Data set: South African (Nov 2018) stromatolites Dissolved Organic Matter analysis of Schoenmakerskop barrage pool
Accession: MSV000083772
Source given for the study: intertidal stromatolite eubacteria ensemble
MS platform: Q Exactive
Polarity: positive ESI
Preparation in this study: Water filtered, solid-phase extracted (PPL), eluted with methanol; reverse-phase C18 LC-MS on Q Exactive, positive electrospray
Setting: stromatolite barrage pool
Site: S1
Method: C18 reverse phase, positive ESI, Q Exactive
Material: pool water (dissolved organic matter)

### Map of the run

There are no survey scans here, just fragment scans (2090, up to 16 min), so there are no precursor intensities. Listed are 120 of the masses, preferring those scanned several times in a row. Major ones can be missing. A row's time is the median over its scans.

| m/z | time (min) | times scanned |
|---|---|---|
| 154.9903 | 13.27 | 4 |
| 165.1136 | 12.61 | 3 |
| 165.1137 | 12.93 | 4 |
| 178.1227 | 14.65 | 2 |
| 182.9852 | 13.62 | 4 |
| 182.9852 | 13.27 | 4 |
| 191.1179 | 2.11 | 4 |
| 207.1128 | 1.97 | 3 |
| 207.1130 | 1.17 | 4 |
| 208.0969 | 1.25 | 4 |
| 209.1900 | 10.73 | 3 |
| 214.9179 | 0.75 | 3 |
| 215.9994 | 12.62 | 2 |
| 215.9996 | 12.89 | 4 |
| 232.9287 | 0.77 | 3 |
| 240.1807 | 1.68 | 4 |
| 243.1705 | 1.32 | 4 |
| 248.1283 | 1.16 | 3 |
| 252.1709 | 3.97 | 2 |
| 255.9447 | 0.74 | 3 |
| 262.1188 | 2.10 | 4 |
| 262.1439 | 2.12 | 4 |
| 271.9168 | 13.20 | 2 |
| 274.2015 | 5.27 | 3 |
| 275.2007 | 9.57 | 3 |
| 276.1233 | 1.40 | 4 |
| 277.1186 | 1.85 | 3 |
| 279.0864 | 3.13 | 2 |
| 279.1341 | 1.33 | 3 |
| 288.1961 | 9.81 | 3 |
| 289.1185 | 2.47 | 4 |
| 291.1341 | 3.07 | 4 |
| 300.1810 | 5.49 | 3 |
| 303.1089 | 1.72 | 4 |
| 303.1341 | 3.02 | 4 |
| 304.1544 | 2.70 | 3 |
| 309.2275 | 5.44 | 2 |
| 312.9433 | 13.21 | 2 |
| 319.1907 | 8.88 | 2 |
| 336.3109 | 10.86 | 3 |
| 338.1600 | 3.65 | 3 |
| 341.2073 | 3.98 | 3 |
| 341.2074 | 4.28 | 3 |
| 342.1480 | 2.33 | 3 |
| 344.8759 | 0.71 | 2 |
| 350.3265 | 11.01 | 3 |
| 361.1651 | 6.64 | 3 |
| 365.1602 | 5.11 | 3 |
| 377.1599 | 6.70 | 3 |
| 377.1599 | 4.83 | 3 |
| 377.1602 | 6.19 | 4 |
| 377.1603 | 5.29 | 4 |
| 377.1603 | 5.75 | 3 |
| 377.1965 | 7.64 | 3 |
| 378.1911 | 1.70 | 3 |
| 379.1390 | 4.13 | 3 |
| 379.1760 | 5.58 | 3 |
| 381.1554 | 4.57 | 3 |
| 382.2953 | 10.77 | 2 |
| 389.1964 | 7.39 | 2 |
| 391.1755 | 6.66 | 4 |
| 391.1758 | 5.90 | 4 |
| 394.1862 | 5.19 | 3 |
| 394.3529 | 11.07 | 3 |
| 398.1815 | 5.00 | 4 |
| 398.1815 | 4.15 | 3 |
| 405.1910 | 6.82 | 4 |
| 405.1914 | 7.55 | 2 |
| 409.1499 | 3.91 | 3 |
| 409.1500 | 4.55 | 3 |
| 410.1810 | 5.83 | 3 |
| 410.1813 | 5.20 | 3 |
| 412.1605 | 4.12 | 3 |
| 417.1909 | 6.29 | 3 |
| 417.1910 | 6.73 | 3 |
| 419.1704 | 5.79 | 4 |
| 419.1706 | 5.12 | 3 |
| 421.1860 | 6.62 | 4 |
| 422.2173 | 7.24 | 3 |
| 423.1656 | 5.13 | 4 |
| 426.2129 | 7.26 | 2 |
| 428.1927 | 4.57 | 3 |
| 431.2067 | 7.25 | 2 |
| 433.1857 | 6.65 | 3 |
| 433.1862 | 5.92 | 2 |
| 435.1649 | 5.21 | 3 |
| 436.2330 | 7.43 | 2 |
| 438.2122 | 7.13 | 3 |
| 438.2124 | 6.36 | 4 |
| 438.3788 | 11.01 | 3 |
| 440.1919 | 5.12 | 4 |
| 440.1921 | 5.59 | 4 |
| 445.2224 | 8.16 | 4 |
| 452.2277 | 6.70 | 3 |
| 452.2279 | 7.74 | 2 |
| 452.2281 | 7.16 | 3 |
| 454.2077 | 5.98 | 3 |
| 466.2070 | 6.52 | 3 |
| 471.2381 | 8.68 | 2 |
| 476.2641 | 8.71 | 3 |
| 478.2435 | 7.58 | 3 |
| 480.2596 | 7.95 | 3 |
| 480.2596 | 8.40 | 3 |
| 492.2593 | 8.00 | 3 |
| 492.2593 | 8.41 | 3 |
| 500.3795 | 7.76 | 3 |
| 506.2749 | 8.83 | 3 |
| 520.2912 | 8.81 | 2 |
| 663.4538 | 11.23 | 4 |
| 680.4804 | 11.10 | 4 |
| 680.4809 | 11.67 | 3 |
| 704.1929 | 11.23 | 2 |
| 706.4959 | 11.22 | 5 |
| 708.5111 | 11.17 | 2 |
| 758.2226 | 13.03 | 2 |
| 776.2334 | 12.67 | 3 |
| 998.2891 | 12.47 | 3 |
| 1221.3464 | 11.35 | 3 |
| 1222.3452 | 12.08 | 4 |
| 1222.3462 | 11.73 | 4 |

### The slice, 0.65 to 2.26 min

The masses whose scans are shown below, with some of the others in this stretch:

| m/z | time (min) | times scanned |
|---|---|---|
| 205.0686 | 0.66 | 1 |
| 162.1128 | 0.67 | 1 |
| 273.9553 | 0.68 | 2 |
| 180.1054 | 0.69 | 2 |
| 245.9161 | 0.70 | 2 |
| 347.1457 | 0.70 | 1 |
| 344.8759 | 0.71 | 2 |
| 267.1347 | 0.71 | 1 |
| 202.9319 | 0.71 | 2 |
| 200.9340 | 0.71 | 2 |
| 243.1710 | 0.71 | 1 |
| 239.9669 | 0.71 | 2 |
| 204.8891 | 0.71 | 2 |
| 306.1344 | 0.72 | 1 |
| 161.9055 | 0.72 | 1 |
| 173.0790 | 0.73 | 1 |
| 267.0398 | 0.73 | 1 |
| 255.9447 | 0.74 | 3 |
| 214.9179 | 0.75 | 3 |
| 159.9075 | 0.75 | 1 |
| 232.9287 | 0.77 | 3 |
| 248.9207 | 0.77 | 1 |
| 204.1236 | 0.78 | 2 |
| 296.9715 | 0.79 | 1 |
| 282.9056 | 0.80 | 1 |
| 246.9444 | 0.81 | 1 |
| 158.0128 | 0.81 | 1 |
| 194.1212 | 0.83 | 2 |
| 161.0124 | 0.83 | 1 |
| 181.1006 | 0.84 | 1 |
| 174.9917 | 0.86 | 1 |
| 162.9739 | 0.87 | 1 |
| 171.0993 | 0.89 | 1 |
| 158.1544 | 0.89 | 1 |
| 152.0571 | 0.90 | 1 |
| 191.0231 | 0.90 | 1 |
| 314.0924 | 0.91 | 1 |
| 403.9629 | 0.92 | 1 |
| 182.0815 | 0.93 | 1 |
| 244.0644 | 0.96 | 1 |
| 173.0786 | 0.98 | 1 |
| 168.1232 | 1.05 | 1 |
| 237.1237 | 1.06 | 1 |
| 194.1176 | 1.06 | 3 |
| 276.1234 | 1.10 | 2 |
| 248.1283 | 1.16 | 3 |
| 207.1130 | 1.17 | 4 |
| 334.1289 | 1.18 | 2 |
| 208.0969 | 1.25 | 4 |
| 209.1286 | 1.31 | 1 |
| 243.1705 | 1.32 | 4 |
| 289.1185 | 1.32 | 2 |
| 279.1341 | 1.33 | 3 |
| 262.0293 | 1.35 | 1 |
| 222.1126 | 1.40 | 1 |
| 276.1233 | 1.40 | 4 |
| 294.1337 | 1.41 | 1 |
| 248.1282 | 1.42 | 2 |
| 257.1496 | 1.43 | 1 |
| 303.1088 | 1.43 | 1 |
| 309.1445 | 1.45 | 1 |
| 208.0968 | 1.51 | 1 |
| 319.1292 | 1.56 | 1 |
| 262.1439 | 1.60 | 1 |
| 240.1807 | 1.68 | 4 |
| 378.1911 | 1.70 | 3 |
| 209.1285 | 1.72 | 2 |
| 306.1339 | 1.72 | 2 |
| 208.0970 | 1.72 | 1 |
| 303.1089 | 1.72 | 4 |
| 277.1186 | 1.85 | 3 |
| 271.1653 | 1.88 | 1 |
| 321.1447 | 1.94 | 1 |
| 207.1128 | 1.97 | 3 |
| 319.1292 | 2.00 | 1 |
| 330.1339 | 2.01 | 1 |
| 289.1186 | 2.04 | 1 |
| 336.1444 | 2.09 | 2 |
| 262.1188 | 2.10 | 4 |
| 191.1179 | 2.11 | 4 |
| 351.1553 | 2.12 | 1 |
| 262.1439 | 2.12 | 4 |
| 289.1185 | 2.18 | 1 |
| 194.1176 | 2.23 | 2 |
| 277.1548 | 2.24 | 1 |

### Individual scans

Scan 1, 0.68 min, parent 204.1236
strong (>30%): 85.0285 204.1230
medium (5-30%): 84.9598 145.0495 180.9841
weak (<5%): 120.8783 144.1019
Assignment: The ion is C9H18NO4+. Likely class: Carboxylic acids and derivatives.
Annotated peaks: 204.1230 C9H18NO4+ (precursor); 145.0495 C6H9O4+; 85.0285 C4H5O2+

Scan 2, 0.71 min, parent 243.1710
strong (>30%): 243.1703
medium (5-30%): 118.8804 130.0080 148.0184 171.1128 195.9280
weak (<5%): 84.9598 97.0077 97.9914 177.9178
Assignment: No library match. No confident formula. Small ions: 171.1128 C8H15N2O2+.

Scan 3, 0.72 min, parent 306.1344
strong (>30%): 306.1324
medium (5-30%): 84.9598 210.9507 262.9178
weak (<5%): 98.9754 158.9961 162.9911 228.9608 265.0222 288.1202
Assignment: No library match. No confident formula.

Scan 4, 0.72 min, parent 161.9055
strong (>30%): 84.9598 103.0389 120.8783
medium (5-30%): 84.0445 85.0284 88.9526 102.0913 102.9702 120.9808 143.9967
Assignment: Reads as inorganic or metal-containing ion.

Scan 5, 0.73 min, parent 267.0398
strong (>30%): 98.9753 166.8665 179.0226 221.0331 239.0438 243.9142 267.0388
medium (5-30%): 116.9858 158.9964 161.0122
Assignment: Reads as metal adduct ion.

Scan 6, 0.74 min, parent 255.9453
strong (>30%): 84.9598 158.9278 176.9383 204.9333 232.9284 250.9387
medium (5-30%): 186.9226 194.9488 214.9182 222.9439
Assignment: Reads as inorganic or metal-containing ion.

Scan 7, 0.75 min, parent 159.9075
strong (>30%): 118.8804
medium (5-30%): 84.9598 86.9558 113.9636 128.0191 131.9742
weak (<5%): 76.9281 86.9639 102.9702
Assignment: Reads as inorganic or metal-containing ion.

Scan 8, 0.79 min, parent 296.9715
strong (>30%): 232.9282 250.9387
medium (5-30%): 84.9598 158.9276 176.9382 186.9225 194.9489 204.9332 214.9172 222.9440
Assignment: Reads as inorganic or metal-containing ion.

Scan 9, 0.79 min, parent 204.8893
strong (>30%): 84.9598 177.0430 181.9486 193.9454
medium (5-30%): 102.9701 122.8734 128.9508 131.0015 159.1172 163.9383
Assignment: Reads as inorganic or metal-containing ion. This scan alone may not settle the call.

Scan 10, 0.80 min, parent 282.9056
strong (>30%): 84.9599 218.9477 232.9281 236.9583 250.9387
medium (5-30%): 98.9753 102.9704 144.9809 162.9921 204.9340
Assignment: Reads as inorganic or metal-containing ion.

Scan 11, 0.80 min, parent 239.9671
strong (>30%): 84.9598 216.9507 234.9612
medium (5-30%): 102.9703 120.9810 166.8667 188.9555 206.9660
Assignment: Reads as inorganic or metal-containing ion.

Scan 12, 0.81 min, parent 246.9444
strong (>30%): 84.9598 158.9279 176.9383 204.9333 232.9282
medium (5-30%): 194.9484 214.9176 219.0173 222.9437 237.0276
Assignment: Reads as inorganic or metal-containing ion.

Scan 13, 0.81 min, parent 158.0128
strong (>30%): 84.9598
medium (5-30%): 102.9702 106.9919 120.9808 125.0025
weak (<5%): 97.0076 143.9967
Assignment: Probably not a sample metabolite as such: calcium adduct ion, CaC4H8NO3+.

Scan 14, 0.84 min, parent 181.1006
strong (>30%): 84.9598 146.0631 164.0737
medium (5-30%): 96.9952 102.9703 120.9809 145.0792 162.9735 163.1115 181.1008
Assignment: Likely formula C6H16N2O2S ([M+H]+, ion C6H17N2O2S+). This scan alone may not settle the call.
Annotated peaks: 181.1008 C6H17N2O2S+ (precursor); 164.0737 C6H14NO2S+; 146.0631 C6H12NOS+; 145.0792 C6H13N2S+

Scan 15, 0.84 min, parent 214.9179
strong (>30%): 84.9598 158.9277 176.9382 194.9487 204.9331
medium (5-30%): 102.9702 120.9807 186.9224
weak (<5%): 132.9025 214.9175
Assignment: Reads as inorganic or metal-containing ion.

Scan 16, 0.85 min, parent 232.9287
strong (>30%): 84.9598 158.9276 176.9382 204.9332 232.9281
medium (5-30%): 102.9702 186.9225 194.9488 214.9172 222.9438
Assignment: Reads as inorganic or metal-containing ion.

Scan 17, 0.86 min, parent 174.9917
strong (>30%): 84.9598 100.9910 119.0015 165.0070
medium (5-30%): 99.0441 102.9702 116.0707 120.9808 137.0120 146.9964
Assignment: Probably not a sample metabolite as such: calcium adduct ion, CaC4H7O5+.

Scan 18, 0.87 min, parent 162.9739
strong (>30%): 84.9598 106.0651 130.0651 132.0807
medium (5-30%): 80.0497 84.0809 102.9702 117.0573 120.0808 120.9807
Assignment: Reads as inorganic or metal-containing ion. This scan alone may not settle the call.

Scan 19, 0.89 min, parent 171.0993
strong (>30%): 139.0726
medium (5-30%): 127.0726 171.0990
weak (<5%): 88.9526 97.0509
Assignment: [M+H]+ of C5H10N6O, probably 2-N-(methoxymethyl)-1,3,5-triazine-2,4,6-triamine, COCNc1nc(N)nc(N)n1. Likely class: Triazines.
Structure candidates for C5H10N6O [M+H]+, most likely first: 2-N-(methoxymethyl)-1,3,5-triazine-2,4,6-triamine, COCNc1nc(N)nc(N)n1, p=0.71; something else, p=0.29

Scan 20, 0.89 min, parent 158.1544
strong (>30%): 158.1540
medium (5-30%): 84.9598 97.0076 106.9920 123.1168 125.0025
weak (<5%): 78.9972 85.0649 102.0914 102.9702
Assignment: Ion formula probably C9H20NO+. This scan alone may not settle the call.

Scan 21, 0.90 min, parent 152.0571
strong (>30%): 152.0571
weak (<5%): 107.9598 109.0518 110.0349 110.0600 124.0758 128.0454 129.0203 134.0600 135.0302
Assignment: The ion is C5H6N5O+.

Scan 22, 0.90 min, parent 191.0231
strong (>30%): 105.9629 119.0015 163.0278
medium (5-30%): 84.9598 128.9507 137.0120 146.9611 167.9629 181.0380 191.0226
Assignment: Reads as metal adduct ion.

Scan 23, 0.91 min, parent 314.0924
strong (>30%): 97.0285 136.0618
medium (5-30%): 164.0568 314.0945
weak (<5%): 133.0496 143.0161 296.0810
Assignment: C11H15N5O4S, seen as [M+H]+. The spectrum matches 5'-Deoxy-5'-(methylsulfinyl)adenosine, CS(=O)CC1OC(n2cnc3c(N)ncnc32)C(O)C1O (MSI level 2). Belongs to Nucleosides, nucleotides, and analogues > 5'-deoxyribonucleosides.
Annotated peaks: 314.0945 C11H16N5O4S+ (precursor); 164.0568 C6H6N5O+; 143.0161 C6H7O2S+; 136.0618 C5H6N5+ protonated adenine; 97.0285 C5H5O2+

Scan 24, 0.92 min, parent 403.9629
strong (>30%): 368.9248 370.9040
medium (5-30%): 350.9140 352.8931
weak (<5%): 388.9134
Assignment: Reads as inorganic or metal-containing ion.

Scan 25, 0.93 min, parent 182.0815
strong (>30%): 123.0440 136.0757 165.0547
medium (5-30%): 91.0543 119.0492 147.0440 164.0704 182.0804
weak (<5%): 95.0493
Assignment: Tyrosine, C9H11NO3, [M+H]+, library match (level 2). SMILES NC(Cc1ccc(O)cc1)C(=O)O. Class: Organic acids and derivatives / Carboxylic acids and derivatives.
Annotated peaks: 182.0804 C9H12NO3+ (precursor); 165.0547 C9H9O3+; 147.0440 C9H7O2+; 136.0757 C8H10NO+; 123.0440 C7H7O2+; 119.0492 C8H7O+; 95.0493 C6H7O+; 91.0543 C7H7+

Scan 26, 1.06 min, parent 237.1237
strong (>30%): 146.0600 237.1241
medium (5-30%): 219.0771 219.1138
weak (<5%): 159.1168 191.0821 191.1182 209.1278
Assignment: The ion is C12H17N2O3+.
Annotated peaks: 237.1241 C12H17N2O3+ (precursor); 219.1138 C12H15N2O2+; 191.0821 C10H11N2O2+; 146.0600 C9H8NO+

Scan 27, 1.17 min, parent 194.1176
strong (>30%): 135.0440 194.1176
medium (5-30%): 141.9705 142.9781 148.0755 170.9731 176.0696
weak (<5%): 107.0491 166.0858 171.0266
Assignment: Likely formula C11H15NO2 ([M+H]+, ion C11H16NO2+).
Annotated peaks: 194.1176 C11H16NO2+ (precursor); 166.0858 C9H12NO2+; 148.0755 C9H10NO+; 135.0440 C8H7O2+; 107.0491 C7H7O+

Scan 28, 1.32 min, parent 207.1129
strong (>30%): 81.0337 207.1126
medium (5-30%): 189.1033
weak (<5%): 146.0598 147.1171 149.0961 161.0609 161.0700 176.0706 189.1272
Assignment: The ion is C11H15N2O2+.
Annotated peaks: 207.1126 C11H15N2O2+ (precursor); 176.0706 C10H10NO2+; 149.0961 C10H13O+; 146.0598 C9H8NO+; 81.0337 C5H5O+

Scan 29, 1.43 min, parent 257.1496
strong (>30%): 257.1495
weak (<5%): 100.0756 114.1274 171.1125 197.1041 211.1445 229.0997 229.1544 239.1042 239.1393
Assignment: Likely formula C12H20N2O4 ([M+H]+, ion C12H21N2O4+).
Annotated peaks: 257.1495 C12H21N2O4+ (precursor); 239.1393 C12H19N2O3+; 229.1544 C11H21N2O3+; 211.1445 C11H19N2O2+; 197.1041 C10H15NO3+•; 171.1125 C8H15N2O2+; 114.1274 C7H16N+; 100.0756 C5H10NO+

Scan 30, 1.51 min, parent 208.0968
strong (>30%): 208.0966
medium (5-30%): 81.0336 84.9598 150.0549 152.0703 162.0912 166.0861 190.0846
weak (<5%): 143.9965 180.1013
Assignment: The ion is C11H14NO3+.
Annotated peaks: 208.0966 C11H14NO3+ (precursor); 180.1013 C10H14NO2+; 166.0861 C9H12NO2+; 162.0912 C10H12NO+; 152.0703 C8H10NO2+; 150.0549 C8H8NO2+; 81.0336 C5H5O+

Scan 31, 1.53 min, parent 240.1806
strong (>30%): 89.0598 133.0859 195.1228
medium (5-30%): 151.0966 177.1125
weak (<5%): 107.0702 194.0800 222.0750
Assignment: Likely formula C10H22O5 ([M+NH4]+, ion C10H26NO5+). Likely class: Organooxygen compounds.
Annotated peaks: 195.1228 C8H19O5+; 177.1125 C8H17O4+; 151.0966 C6H15O4+; 107.0702 C4H11O3+; 89.0598 C4H9O2+
Structure candidates for C10H22O5 [M+NH4]+, most likely first: 3,6,9,12-Tetraoxatetradecan-1-ol, CCOCCOCCOCCOCCO, p=0.43; something else, p=0.57

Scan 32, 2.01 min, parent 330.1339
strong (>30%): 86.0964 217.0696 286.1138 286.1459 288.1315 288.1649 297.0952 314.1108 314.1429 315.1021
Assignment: Ion formula probably C18H20NO5+. This spectrum alone may not be enough to confirm it. Some main peaks are unassigned, so the spectrum may be mixed.

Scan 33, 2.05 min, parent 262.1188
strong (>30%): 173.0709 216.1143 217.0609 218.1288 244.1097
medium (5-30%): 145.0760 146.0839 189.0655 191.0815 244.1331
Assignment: Likely formula C13H15N3O3 ([M+H]+, ion C13H16N3O3+).
Annotated peaks: 218.1288 C12H16N3O+; 217.0609 C11H9N2O3+; 191.0815 C10H11N2O2+; 189.0655 C10H9N2O2+; 173.0709 C10H9N2O+; 146.0839 C9H10N2+•; 145.0760 C9H9N2+

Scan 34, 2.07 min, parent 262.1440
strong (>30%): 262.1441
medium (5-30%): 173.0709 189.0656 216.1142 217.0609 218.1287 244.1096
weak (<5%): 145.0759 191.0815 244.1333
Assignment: Ion formula probably C15H20NO3+.

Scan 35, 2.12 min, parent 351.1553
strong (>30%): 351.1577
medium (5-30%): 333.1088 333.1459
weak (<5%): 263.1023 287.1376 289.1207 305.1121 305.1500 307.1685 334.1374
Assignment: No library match. No confident formula. Precursor loses CH2O2 to 305.1500, C2H6O to 305.1121.

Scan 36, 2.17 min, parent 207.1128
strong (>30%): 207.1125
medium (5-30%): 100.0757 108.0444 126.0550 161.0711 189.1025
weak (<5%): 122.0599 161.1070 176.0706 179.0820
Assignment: The ion is C11H15N2O2+.
Annotated peaks: 207.1125 C11H15N2O2+ (precursor); 189.1025 C11H13N2O+; 179.0820 C9H11N2O2+; 176.0706 C10H10NO2+; 161.1070 C10H13N2+; 161.0711 C9H9N2O+; 126.0550 C6H8NO2+; 122.0599 C7H8NO+; 108.0444 C6H6NO+; 100.0757 C5H10NO+

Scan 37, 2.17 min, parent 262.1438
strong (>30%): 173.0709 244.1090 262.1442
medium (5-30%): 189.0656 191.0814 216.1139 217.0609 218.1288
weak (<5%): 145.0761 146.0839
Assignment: Ion formula probably C15H20NO3+.

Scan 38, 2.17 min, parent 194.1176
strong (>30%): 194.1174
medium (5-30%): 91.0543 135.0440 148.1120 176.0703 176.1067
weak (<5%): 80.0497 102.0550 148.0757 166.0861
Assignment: Likely formula C11H15NO2 ([M+H]+, ion C11H16NO2+).
Annotated peaks: 194.1174 C11H16NO2+ (precursor); 176.1067 C11H14NO+; 166.0861 C9H12NO2+; 148.1120 C10H14N+; 148.0757 C9H10NO+; 135.0440 C8H7O2+; 102.0550 C4H8NO2+; 91.0543 C7H7+; 80.0497 C5H6N+

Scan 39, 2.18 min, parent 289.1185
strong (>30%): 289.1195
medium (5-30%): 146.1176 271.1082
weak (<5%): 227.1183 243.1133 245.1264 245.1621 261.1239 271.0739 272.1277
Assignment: Likely formula C15H16N2O4 ([M+H]+, ion C15H17N2O4+).

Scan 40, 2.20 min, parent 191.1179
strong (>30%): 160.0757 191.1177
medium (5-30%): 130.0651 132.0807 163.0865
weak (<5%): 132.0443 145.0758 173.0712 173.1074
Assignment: Putatively alline (C11H14N2O, [M+H]+): CN1CCC2(O)c3ccccc3NC12. Class: Organoheterocyclic compounds / Indoles and derivatives.
Annotated peaks: 191.1177 C11H15N2O+ (precursor); 173.1074 C11H13N2+; 160.0757 C10H10NO+; 132.0807 C9H10N+; 132.0443 C8H6NO+; 130.0651 C9H8N+

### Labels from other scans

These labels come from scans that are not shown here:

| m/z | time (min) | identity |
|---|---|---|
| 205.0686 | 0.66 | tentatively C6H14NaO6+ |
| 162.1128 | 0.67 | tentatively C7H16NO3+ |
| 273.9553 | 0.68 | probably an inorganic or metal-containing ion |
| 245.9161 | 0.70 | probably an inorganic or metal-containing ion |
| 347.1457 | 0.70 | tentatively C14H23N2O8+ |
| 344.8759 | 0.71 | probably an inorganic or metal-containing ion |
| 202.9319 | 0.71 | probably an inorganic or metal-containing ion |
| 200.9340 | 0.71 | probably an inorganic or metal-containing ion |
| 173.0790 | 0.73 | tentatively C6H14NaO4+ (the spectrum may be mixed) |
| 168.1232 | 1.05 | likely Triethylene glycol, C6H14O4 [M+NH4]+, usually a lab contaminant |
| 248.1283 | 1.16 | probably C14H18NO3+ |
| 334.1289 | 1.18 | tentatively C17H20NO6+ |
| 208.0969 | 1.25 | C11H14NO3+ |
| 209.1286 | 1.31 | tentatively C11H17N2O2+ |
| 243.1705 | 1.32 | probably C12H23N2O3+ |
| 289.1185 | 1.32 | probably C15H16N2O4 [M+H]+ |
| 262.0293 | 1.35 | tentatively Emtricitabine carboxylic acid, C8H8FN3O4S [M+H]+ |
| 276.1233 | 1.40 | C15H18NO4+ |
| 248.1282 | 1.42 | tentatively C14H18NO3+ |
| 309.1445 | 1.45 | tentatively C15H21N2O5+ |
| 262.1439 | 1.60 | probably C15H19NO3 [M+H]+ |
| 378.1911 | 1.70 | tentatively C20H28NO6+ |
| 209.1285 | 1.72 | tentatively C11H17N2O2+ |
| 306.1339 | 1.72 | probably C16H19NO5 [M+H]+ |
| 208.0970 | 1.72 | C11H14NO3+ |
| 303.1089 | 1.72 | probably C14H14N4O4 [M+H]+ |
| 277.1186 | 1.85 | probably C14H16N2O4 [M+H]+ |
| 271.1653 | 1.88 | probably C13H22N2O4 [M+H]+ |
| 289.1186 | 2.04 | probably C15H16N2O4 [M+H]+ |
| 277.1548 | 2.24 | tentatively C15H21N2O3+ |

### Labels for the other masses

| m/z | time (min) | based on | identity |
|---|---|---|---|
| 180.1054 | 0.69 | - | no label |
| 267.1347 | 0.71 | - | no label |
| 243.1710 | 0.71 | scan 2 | no label |
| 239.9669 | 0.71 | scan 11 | probably an inorganic or metal-containing ion |
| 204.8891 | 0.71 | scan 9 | probably an inorganic or metal-containing ion |
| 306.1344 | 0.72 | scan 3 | no label |
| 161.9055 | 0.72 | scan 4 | probably an inorganic or metal-containing ion |
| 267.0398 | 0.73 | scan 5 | probably a metal adduct ion |
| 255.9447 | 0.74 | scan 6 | probably an inorganic or metal-containing ion |
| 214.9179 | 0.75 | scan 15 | probably an inorganic or metal-containing ion |
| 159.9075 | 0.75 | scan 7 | probably an inorganic or metal-containing ion |
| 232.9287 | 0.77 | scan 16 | probably an inorganic or metal-containing ion |
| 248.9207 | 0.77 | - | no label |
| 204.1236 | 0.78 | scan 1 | C9H18NO4+ |
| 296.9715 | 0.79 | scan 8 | probably an inorganic or metal-containing ion |
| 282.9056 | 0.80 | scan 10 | probably an inorganic or metal-containing ion |
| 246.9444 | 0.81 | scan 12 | probably an inorganic or metal-containing ion |
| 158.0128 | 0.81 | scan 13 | probably a calcium adduct ion |
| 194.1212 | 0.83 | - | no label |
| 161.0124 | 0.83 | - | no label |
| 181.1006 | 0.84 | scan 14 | probably C6H16N2O2S [M+H]+ |
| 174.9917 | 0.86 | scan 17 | probably a calcium adduct ion |
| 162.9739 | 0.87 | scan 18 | probably an inorganic or metal-containing ion |
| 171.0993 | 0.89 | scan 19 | likely 2-N-(methoxymethyl)-1,3,5-triazine-2,4,6-triamine, C5H10N6O [M+H]+ |
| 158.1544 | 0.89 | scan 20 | tentatively C9H20NO+ |
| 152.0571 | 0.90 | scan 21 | probably C5H6N5O+ |
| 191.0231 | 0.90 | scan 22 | probably a metal adduct ion |
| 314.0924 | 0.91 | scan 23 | putatively 5'-Deoxy-5'-(methylsulfinyl)adenosine, C11H15N5O4S [M+H]+ |
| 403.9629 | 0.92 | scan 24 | probably an inorganic or metal-containing ion |
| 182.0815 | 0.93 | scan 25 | putatively Tyrosine, C9H11NO3 [M+H]+ |
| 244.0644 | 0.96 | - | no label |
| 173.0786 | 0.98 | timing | probably [M+Na]+ of the molecule that gives 168.1232 (likely Triethylene glycol), usually a lab contaminant |
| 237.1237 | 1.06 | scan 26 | C12H17N2O3+ |
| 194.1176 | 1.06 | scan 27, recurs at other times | probably C11H15NO2 [M+H]+ (perhaps background, or a peak's tail) |
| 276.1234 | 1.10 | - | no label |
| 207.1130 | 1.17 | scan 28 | C11H15N2O2+ |
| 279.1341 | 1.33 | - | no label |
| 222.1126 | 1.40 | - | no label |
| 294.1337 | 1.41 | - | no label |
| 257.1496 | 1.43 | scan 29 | probably C12H20N2O4 [M+H]+ |
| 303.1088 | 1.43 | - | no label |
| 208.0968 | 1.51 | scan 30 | C11H14NO3+ |
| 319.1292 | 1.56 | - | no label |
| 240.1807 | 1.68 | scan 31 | probably C10H22O5 [M+NH4]+ |
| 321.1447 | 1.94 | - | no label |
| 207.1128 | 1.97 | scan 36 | C11H15N2O2+ |
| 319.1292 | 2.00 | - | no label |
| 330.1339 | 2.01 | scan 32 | tentatively C18H20NO5+ (the spectrum may be mixed) |
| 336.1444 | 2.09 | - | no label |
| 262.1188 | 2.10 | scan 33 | probably C13H15N3O3 [M+H]+ |
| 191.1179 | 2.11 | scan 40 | putatively alline, C11H14N2O [M+H]+ |
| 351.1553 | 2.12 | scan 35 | no label |
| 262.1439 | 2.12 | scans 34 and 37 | tentatively C15H20NO3+ |
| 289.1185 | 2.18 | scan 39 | probably C15H16N2O4 [M+H]+ |
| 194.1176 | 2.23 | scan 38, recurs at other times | probably C11H15NO2 [M+H]+ (perhaps background, or a peak's tail) |

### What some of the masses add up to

- At 1.05 min, 2 masses probably come from one molecule, likely Triethylene glycol (C6H14O4), usually a lab contaminant: 168.1232 [M+NH4]+ and 173.0786 [M+Na]+.